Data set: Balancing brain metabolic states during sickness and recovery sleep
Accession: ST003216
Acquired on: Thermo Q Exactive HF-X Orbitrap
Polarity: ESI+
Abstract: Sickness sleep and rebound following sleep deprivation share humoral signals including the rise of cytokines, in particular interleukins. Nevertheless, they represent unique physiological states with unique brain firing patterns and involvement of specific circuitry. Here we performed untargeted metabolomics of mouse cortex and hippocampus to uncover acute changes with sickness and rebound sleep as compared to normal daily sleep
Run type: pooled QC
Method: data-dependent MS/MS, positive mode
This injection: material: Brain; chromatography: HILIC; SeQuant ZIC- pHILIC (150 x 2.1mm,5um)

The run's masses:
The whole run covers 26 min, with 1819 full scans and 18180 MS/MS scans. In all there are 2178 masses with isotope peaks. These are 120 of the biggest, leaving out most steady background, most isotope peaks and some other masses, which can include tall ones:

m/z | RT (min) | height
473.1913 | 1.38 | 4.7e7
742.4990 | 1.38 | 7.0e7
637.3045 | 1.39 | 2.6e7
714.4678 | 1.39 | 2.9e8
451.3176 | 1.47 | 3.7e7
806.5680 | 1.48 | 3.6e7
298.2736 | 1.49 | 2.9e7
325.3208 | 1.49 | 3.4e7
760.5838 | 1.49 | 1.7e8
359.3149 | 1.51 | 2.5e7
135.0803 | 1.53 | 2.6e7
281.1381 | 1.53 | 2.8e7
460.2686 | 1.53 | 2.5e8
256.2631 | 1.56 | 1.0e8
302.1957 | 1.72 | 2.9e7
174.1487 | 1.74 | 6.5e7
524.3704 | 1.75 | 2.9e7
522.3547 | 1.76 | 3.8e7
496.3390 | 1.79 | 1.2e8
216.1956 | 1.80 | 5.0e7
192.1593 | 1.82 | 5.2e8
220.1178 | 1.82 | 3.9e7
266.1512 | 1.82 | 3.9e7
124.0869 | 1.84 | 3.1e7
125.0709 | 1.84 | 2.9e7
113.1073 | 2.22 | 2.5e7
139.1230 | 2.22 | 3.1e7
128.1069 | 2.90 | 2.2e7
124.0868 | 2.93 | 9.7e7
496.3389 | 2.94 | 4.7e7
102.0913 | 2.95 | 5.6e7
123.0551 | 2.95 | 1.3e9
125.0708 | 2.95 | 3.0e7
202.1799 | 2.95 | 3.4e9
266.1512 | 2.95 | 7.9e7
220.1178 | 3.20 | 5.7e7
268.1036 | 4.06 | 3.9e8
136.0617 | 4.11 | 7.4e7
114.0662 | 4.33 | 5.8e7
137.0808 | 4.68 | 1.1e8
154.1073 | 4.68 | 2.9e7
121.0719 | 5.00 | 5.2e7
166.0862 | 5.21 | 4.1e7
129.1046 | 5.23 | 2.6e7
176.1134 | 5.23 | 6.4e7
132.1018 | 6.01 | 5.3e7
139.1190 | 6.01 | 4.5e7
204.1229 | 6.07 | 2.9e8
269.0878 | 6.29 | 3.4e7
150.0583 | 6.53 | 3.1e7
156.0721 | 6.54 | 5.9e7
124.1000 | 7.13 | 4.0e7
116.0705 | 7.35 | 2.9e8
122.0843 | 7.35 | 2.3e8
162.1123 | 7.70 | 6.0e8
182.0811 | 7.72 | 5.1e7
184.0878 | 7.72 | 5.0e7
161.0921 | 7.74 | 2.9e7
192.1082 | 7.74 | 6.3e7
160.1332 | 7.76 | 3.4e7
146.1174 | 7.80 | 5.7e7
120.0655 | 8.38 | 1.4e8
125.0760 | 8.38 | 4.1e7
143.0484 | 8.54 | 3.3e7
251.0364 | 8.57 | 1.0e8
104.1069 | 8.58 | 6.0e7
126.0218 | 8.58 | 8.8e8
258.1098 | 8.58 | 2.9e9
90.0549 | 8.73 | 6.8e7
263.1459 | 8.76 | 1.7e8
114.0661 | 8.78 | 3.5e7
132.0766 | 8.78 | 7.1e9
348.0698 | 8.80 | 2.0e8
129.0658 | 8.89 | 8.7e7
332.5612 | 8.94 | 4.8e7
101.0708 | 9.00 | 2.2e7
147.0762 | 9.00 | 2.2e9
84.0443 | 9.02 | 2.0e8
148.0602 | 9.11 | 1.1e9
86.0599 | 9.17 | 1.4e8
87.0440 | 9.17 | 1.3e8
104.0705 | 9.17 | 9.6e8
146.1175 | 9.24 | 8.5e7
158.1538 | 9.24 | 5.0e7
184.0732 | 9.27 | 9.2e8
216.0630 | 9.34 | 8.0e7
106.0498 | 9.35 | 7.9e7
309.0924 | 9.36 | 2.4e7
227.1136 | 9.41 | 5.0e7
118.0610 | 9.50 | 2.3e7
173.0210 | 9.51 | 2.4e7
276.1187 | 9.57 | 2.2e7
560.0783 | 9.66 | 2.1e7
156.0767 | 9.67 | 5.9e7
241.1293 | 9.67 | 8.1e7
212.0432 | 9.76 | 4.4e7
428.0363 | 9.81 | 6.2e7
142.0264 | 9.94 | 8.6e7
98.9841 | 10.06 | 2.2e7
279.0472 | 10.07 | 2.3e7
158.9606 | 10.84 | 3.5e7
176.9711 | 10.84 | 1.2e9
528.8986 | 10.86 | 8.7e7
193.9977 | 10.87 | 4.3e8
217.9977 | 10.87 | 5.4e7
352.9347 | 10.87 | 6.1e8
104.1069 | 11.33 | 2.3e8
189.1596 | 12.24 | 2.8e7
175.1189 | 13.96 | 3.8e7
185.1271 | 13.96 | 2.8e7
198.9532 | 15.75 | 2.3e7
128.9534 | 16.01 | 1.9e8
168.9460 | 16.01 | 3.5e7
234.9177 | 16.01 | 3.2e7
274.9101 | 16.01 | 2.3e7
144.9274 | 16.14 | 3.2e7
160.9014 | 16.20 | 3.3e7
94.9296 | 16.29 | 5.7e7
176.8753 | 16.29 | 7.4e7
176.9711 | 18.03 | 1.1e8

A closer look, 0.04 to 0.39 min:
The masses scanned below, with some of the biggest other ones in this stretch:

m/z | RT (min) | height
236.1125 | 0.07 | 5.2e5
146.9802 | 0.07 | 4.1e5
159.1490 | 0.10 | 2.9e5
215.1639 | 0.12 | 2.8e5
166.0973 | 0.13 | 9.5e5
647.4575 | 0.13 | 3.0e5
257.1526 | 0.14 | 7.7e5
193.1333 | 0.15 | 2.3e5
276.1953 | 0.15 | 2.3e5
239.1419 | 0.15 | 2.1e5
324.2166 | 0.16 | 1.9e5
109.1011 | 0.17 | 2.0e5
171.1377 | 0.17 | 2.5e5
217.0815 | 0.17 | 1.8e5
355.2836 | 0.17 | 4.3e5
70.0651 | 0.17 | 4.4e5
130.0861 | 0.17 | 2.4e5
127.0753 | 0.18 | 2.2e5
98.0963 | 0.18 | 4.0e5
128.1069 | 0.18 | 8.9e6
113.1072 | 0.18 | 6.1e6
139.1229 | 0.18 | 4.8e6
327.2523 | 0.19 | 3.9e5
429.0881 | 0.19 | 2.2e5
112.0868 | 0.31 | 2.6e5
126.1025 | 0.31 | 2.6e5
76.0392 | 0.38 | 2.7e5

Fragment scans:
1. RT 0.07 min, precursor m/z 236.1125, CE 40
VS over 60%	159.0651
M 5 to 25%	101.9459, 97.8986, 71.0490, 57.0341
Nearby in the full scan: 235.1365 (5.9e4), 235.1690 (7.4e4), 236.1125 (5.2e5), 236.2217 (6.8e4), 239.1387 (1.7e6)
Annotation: [M+NH4]+ of C9H14O6; a weak lead is triacetin, CC(=O)OCC(COC(C)=O)OC(C)=O or something close to it. Estimated probability 0.52.
Peak formulas, by exact mass:
m/z 57.0341 C3H5O+
m/z 71.0490 C4H7O+
m/z 159.0651 C7H11O4+ (loss of C2H7NO2)
Candidates for C9H14O6 [M+NH4]+, with the chance of each:
triacetin, CC(=O)OCC(COC(C)=O)OC(C)=O (0.48)
something else (0.52)

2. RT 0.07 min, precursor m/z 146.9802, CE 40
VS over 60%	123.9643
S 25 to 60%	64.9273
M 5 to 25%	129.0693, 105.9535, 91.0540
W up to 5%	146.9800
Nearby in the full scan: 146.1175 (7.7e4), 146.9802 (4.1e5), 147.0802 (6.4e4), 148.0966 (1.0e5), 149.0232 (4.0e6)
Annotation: Reads as inorganic or metal-containing ion. Estimated probability 0.65.

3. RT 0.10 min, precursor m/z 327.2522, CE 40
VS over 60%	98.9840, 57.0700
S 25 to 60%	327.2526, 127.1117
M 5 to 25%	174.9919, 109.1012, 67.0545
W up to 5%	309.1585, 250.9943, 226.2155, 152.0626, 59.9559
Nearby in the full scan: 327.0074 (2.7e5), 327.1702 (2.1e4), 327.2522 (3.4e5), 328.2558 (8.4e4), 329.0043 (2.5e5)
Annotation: The ion is C19H35O4+. May be an in-source fragment. Estimated probability 0.98.
Peak formulas, by exact mass:
m/z 57.0700 C4H9+
m/z 67.0545 C5H7+
m/z 109.1012 C8H13+
m/z 127.1117 C8H15O+
m/z 327.2526 precursor

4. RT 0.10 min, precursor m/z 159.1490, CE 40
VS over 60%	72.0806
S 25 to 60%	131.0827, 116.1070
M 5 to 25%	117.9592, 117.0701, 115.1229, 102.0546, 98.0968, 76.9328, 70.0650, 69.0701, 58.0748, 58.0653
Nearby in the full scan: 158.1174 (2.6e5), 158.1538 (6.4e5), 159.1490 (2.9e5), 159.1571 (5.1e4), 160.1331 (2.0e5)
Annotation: C8H19N2O+; most likely C8H18N2O as [M+H]+. No structure assigned. Estimated probability 0.83.
Peak formulas, by exact mass:
m/z 58.0653 C3H8N+
m/z 69.0701 C5H9+ (loss of C3H10N2O)
m/z 70.0650 C4H8N+ (loss of C4H11NO)
m/z 72.0806 C4H10N+ (loss of C4H9NO)
m/z 98.0968 C6H12N+ (loss of C2H7NO)
m/z 115.1229 C6H15N2+ (loss of C2H4O)
m/z 116.1070 C6H14NO+ (loss of C2H5N)

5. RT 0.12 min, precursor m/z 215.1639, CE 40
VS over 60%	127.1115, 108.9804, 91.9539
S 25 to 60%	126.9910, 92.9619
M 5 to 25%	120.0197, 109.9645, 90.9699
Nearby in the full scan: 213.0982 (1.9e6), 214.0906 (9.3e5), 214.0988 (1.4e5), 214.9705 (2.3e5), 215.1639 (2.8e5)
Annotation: Ion formula probably C12H23O3+. The spectrum may be mixed.

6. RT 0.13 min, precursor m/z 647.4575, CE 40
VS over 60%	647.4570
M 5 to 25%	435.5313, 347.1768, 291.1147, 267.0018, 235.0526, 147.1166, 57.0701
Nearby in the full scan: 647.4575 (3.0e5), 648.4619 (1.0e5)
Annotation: C42H64O3P+; most likely C42H63O3P as [M+H]+. No structure assigned. Estimated probability 0.97. Likely class: Benzene and substituted derivatives.
Peak formulas, by exact mass:
m/z 57.0701 C4H9+
m/z 147.1166 C11H15+
m/z 235.0526 C12H12O3P+
m/z 291.1147 C16H20O3P+
m/z 347.1768 C20H28O3P+
m/z 647.4570 precursor
Candidates for C42H63O3P [M+H]+, with the chance of each:
Irgafos 168, CC(C)(C)c1ccc(OP(Oc2ccc(C(C)(C)C)cc2C(C)(C)C)Oc2ccc(C(C)(C)C)cc2C(C)(C)C)c(C(C)(C)C)c1 (0.29)
tris(3,5-ditert-butylphenyl) phosphite, CC(C)(C)c1cc(OP(Oc2cc(C(C)(C)C)cc(C(C)(C)C)c2)Oc2cc(C(C)(C)C)cc(C(C)(C)C)c2)cc(C(C)(C)C)c1 (0.14)
tris(2,3-ditert-butylphenyl) phosphite, CC(C)(C)c1cccc(OP(Oc2cccc(C(C)(C)C)c2C(C)(C)C)Oc2cccc(C(C)(C)C)c2C(C)(C)C)c1C(C)(C)C (0.06)
tris(2,5-ditert-butylphenyl) phosphite, CC(C)(C)c1ccc(C(C)(C)C)c(OP(Oc2cc(C(C)(C)C)ccc2C(C)(C)C)Oc2cc(C(C)(C)C)ccc2C(C)(C)C)c1 (0.05)
tris(2,6-ditert-butylphenyl) phosphite, CC(C)(C)c1cccc(C(C)(C)C)c1OP(Oc1c(C(C)(C)C)cccc1C(C)(C)C)Oc1c(C(C)(C)C)cccc1C(C)(C)C (0.04)
something else (0.42)

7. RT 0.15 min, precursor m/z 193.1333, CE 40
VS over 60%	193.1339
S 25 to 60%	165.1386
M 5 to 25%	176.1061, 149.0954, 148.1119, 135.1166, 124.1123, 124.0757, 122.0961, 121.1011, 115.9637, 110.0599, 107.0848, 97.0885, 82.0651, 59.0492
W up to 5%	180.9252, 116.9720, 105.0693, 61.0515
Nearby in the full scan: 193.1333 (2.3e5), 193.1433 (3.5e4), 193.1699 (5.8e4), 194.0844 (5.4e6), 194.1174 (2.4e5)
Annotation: The ion is C11H17N2O+. Estimated probability 0.94.
Peak formulas, by exact mass:
m/z 59.0492 C3H7O+
m/z 82.0651 C5H8N+
m/z 105.0693 C8H9+ (loss of C3H8N2O)
m/z 107.0848 C8H11+ (loss of C3H6N2O)
m/z 110.0599 C6H8NO+ (loss of C5H9N)
m/z 121.1011 C9H13+ (loss of C2H4N2O)
m/z 122.0961 C8H12N+ (loss of C3H5NO)
m/z 124.0757 C7H10NO+ (loss of C4H7N)
m/z 124.1123 C8H14N+ (loss of C3H3NO)
m/z 135.1166 C10H15+ (loss of CH2N2O)
m/z 148.1119 C10H14N+ (loss of CH3NO)
m/z 149.0954 C10H13O+ (loss of CH4N2)
m/z 165.1386 C10H17N2+ (loss of CO)
m/z 176.1061 C11H14NO+ (loss of NH3)
m/z 193.1339 precursor

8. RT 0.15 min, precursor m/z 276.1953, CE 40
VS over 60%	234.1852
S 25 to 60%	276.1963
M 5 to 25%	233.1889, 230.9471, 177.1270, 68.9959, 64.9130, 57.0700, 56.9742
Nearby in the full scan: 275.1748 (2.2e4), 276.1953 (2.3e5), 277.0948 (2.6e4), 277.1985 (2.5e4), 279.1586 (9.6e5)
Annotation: The ion is C17H26NO2+. Estimated probability 0.93.
Peak formulas, by exact mass:
m/z 57.0700 C4H9+
m/z 177.1270 C12H17O+ (loss of C5H9NO)
m/z 233.1889 C16H25O+ (loss of HNCO)
m/z 234.1852 C15H24NO+ (loss of C2H2O)
m/z 276.1963 precursor
Candidates for C17H25NO2 [M+H]+, with the chance of each:
CC(C)(C)c1cc(C2CC(=O)N2)cc(C(C)(C)C)c1O (in silico) (0.10)
3-(3,5-ditert-butyl-2-hydroxyphenyl)prop-2-enamide, CC(C)(C)c1cc(C=CC(N)=O)c(O)c(C(C)(C)C)c1 (0.03)
something else (0.87)

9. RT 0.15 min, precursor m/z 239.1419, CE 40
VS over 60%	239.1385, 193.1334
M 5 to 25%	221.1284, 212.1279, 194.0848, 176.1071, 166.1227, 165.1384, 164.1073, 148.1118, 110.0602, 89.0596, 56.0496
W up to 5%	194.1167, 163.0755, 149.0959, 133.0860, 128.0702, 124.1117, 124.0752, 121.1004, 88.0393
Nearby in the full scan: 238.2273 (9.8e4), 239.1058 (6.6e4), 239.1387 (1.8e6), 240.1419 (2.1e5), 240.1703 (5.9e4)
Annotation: Small ions: 149.0959 C10H13O+, 133.0860 C6H13O3+, 89.0596 C4H9O2+. No confident formula. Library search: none. The spectrum may be mixed.

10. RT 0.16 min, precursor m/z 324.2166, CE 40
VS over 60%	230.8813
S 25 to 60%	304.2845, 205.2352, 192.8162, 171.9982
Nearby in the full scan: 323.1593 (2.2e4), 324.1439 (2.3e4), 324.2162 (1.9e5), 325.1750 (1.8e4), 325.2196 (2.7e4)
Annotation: Ion formula probably C18H30NO4+. Much of the strong signal is not assigned to this ion.

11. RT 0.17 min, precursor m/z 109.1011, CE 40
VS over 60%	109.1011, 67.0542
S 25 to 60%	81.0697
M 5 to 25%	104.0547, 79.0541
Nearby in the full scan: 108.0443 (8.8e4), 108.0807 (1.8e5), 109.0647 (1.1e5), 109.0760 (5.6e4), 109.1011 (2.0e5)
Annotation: The ion is C8H13+. Estimated probability 1.00.
Peak formulas, by exact mass:
m/z 67.0542 C5H7+ (loss of C3H6)
m/z 79.0541 C6H7+ (loss of C2H6)
m/z 81.0697 C6H9+ (loss of C2H4)
m/z 109.1011 precursor

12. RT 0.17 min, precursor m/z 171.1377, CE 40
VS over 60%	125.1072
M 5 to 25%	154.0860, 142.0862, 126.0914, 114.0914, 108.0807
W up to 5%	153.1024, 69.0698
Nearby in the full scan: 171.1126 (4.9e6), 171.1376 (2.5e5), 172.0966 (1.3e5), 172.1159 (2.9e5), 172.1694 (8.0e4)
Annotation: Ion formula probably C10H19O2+. The spectrum may be mixed.

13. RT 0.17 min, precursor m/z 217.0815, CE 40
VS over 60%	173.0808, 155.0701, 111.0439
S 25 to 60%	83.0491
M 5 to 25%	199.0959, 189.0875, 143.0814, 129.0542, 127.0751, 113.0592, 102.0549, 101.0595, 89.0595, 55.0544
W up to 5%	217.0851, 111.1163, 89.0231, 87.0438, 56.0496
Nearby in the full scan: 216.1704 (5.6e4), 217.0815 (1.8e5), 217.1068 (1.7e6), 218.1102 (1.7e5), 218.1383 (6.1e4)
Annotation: C8H13N2O5+; most likely C8H12N2O5 as [M+H]+. No structure assigned. The spectrum may be mixed.

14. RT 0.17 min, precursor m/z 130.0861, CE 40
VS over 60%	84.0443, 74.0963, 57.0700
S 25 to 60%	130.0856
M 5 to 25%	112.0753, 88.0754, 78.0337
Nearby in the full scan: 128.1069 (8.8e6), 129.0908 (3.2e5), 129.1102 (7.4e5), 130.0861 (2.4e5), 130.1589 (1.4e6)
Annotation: C6H12NO2+; most likely C6H11NO2 as [M+H]+. No structure assigned. Estimated probability 0.93.
Peak formulas, by exact mass:
m/z 57.0700 C4H9+ (loss of C2H3NO2)
m/z 74.0963 C4H12N+ (loss of C2O2)
m/z 78.0337 C5H4N+
m/z 84.0443 C4H6NO+ (loss of C2H6O)
m/z 88.0754 C4H10NO+ (loss of C2H2O)
m/z 112.0753 C6H10NO+ (loss of H2O)
m/z 130.0856 precursor
Candidates for C6H11NO2 [M+H]+, with the chance of each:
Pipecolic acid, O=C(O)C1CCCCN1 (0.37)
N-(2-methylpropyl)-2-oxoacetamide, CC(C)CNC(=O)C=O (0.04)
something else (0.59)

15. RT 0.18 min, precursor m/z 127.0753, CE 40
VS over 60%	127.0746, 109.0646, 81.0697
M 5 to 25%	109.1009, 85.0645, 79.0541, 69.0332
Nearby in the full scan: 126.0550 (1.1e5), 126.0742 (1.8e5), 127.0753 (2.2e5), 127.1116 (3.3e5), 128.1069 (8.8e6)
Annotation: C7H11O2+; most likely C7H10O2 as [M+H]+. No structure assigned. Estimated probability 0.95.
Peak formulas, by exact mass:
m/z 69.0332 C4H5O+ (loss of C3H6O)
m/z 79.0541 C6H7+ (loss of CH4O2)
m/z 81.0697 C6H9+ (loss of CH2O2)
m/z 85.0645 C5H9O+ (loss of C2H2O)
m/z 109.0646 C7H9O+ (loss of H2O)
m/z 127.0746 precursor
Candidates for C7H10O2 [M+H]+, with the chance of each:
CC1CC(C)C(=O)C1=O (0.16)
1-Cyclohexene-1-carboxylic acid, O=C(O)C1=CCCCC1 (0.11)
3,4-Dimethyl-1,2-cyclopentanedione, CC1CC(=O)C(=O)C1C (0.05)
3-Methyl-1,2-cyclohexanedione, CC1CCCC(=O)C1=O (0.05)
3,3-dimethylcyclopentane-1,2-dione, CC1(C)CCC(=O)C1=O (0.03)
something else (0.60)

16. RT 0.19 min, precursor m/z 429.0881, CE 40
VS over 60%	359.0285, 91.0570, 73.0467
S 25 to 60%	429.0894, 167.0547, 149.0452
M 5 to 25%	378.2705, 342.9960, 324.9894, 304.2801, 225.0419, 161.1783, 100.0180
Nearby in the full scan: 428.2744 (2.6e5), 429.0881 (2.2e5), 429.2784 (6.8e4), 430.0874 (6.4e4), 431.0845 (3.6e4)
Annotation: Reads as siloxane background ion. Estimated probability 0.95.

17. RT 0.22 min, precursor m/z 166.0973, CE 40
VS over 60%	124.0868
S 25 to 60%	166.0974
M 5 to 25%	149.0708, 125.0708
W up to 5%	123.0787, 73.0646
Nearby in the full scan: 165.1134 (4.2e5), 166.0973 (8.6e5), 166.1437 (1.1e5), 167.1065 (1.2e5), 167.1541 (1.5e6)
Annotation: The ion is C8H12N3O+. Estimated probability 1.00. Likely class: Organonitrogen compounds.
Peak formulas, by exact mass:
m/z 124.0868 C6H10N3+ (loss of C2H2O)
m/z 125.0708 C6H9N2O+ (loss of C2H3N)
m/z 149.0708 C8H9N2O+ (loss of NH3)
m/z 166.0974 precursor

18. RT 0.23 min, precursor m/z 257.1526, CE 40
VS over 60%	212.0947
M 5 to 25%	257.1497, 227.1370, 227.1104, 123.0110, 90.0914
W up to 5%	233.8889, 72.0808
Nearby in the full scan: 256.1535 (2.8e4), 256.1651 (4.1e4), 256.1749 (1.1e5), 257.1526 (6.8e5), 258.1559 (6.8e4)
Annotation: Precursor loses C2H7N to 212.0947. Small ions: 90.0914 C4H12NO+. No confident formula. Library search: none.

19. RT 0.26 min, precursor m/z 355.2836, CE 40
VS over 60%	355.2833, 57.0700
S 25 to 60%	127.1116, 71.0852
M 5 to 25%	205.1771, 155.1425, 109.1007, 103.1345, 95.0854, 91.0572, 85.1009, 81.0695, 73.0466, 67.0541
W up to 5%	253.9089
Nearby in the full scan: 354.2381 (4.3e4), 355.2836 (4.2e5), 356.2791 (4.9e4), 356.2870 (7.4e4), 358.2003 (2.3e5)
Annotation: The ion is C21H39O4+. Estimated probability 0.98.
Peak formulas, by exact mass:
m/z 57.0700 C4H9+
m/z 67.0541 C5H7+
m/z 71.0852 C5H11+
m/z 81.0695 C6H9+
m/z 85.1009 C6H13+
m/z 95.0854 C7H11+
m/z 109.1007 C8H13+
m/z 127.1116 C8H15O+
m/z 155.1425 C10H19O+
m/z 355.2833 precursor

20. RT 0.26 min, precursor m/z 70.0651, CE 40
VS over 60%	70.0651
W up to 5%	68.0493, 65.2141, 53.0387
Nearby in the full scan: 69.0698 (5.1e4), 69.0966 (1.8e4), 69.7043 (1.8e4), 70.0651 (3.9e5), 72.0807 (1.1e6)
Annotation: The ion is C4H8N+.

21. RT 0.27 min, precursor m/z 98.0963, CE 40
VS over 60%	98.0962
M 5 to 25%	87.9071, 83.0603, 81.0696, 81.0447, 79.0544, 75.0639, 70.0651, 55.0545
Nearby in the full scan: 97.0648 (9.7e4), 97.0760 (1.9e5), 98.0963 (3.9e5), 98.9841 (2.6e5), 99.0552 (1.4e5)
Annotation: C6H12N+; most likely C6H11N as [M+H]+. No structure assigned. This scan alone may not settle the call. Estimated probability 0.86.
Peak formulas, by exact mass:
m/z 55.0545 C4H7+ (loss of C2H5N)
m/z 70.0651 C4H8N+ (loss of C2H4)
m/z 81.0696 C6H9+ (loss of NH3)
m/z 98.0962 precursor
Candidates, with the chance of each:
2-aminocyclohexanol, NC1CCCCC1O as [M+H-H2O]+ (0.04)
2,3,4,7-tetrahydro-1H-azepine, C1=CCNCCC1 as [M+H]+ (0.04)
6-methyl-2,3,4,5-tetrahydropyridine, CC1=NCCCC1 as [M+H]+ (0.03)
something else (0.89)

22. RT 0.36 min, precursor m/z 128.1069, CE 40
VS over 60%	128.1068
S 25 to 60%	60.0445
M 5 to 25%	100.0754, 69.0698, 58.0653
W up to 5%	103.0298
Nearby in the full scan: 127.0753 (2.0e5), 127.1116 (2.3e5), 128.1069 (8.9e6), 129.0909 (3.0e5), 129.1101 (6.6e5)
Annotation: The ion is C7H14NO+. Estimated probability 1.00.
Peak formulas, by exact mass:
m/z 58.0653 C3H8N+ (loss of C4H6O)
m/z 60.0445 C2H6NO+ (loss of C5H8)
m/z 69.0698 C5H9+ (loss of C2H5NO)
m/z 100.0754 C5H10NO+ (loss of C2H4)
m/z 128.1068 precursor

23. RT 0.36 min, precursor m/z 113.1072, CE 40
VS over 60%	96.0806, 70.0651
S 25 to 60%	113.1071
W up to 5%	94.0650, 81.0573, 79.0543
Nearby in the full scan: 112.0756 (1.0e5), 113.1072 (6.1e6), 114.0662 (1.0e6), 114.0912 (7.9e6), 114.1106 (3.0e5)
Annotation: The ion is C6H13N2+. Estimated probability 1.00.
Peak formulas, by exact mass:
m/z 70.0651 C4H8N+ (loss of C2H5N)
m/z 96.0806 C6H10N+ (loss of NH3)
m/z 113.1071 precursor

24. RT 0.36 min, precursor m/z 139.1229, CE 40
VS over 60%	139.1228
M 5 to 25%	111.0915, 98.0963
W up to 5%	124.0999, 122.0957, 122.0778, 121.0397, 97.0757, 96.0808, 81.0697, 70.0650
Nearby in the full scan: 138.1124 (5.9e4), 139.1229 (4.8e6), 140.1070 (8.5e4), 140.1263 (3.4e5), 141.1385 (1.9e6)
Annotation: The ion is C8H15N2+. Estimated probability 1.00.
Peak formulas, by exact mass:
m/z 70.0650 C4H8N+ (loss of C4H7N)
m/z 81.0697 C6H9+ (loss of C2H6N2)
m/z 96.0808 C6H10N+ (loss of C2H5N)
m/z 97.0757 C5H9N2+ (loss of C3H6)
m/z 98.0963 C6H12N+ (loss of C2H3N)
m/z 111.0915 C6H11N2+ (loss of C2H4)
m/z 122.0957 C8H12N+ (loss of NH3)
m/z 139.1228 precursor

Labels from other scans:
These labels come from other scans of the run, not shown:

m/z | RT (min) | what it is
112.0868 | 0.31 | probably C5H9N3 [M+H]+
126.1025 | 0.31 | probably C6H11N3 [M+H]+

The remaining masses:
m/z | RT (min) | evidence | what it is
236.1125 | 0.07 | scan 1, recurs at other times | tentatively triacetin or an isomer, C9H14O6 [M+NH4]+ (perhaps background, or a peak's tail)
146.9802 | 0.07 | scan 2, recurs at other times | probably an inorganic or metal-containing ion (perhaps background, or a peak's tail)
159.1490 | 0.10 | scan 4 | probably C8H18N2O [M+H]+
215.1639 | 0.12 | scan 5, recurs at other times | tentatively C12H23O3+ (the spectrum may be mixed) (perhaps background, or a peak's tail)
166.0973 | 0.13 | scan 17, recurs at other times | C8H12N3O+ (perhaps background, or a peak's tail)
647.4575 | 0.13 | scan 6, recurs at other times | probably C42H63O3P [M+H]+ (perhaps background, or a peak's tail)
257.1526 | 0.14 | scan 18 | unlabelled
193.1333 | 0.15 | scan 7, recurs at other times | C11H17N2O+ (perhaps background, or a peak's tail)
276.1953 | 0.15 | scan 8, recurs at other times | C17H26NO2+ (perhaps background, or a peak's tail)
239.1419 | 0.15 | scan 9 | unlabelled
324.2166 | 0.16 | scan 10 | tentatively C18H30NO4+ (the spectrum may be mixed)
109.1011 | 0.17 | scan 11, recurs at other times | C8H13+ (perhaps background, or a peak's tail)
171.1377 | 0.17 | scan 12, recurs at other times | tentatively C10H19O2+ (the spectrum may be mixed) (perhaps background, or a peak's tail)
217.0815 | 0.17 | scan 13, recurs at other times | probably C8H12N2O5 [M+H]+ (the spectrum may be mixed) (perhaps background, or a peak's tail)
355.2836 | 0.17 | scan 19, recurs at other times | C21H39O4+ (perhaps background, or a peak's tail)
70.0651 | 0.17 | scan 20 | probably C4H8N+
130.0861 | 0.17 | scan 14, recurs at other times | probably C6H11NO2 [M+H]+ (perhaps background, or a peak's tail)
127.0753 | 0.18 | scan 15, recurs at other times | probably C7H10O2 [M+H]+ (perhaps background, or a peak's tail)
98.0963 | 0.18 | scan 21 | probably C6H11N [M+H]+
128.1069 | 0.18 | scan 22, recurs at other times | C7H14NO+ (perhaps background, or a peak's tail)
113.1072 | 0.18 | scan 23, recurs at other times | C6H13N2+ (perhaps background, or a peak's tail)
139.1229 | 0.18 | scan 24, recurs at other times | C8H15N2+ (perhaps background, or a peak's tail)
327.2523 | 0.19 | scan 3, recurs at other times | probably C19H35O4+ (perhaps background, or a peak's tail)
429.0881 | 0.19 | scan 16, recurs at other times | probably a siloxane background ion (perhaps background, or a peak's tail)
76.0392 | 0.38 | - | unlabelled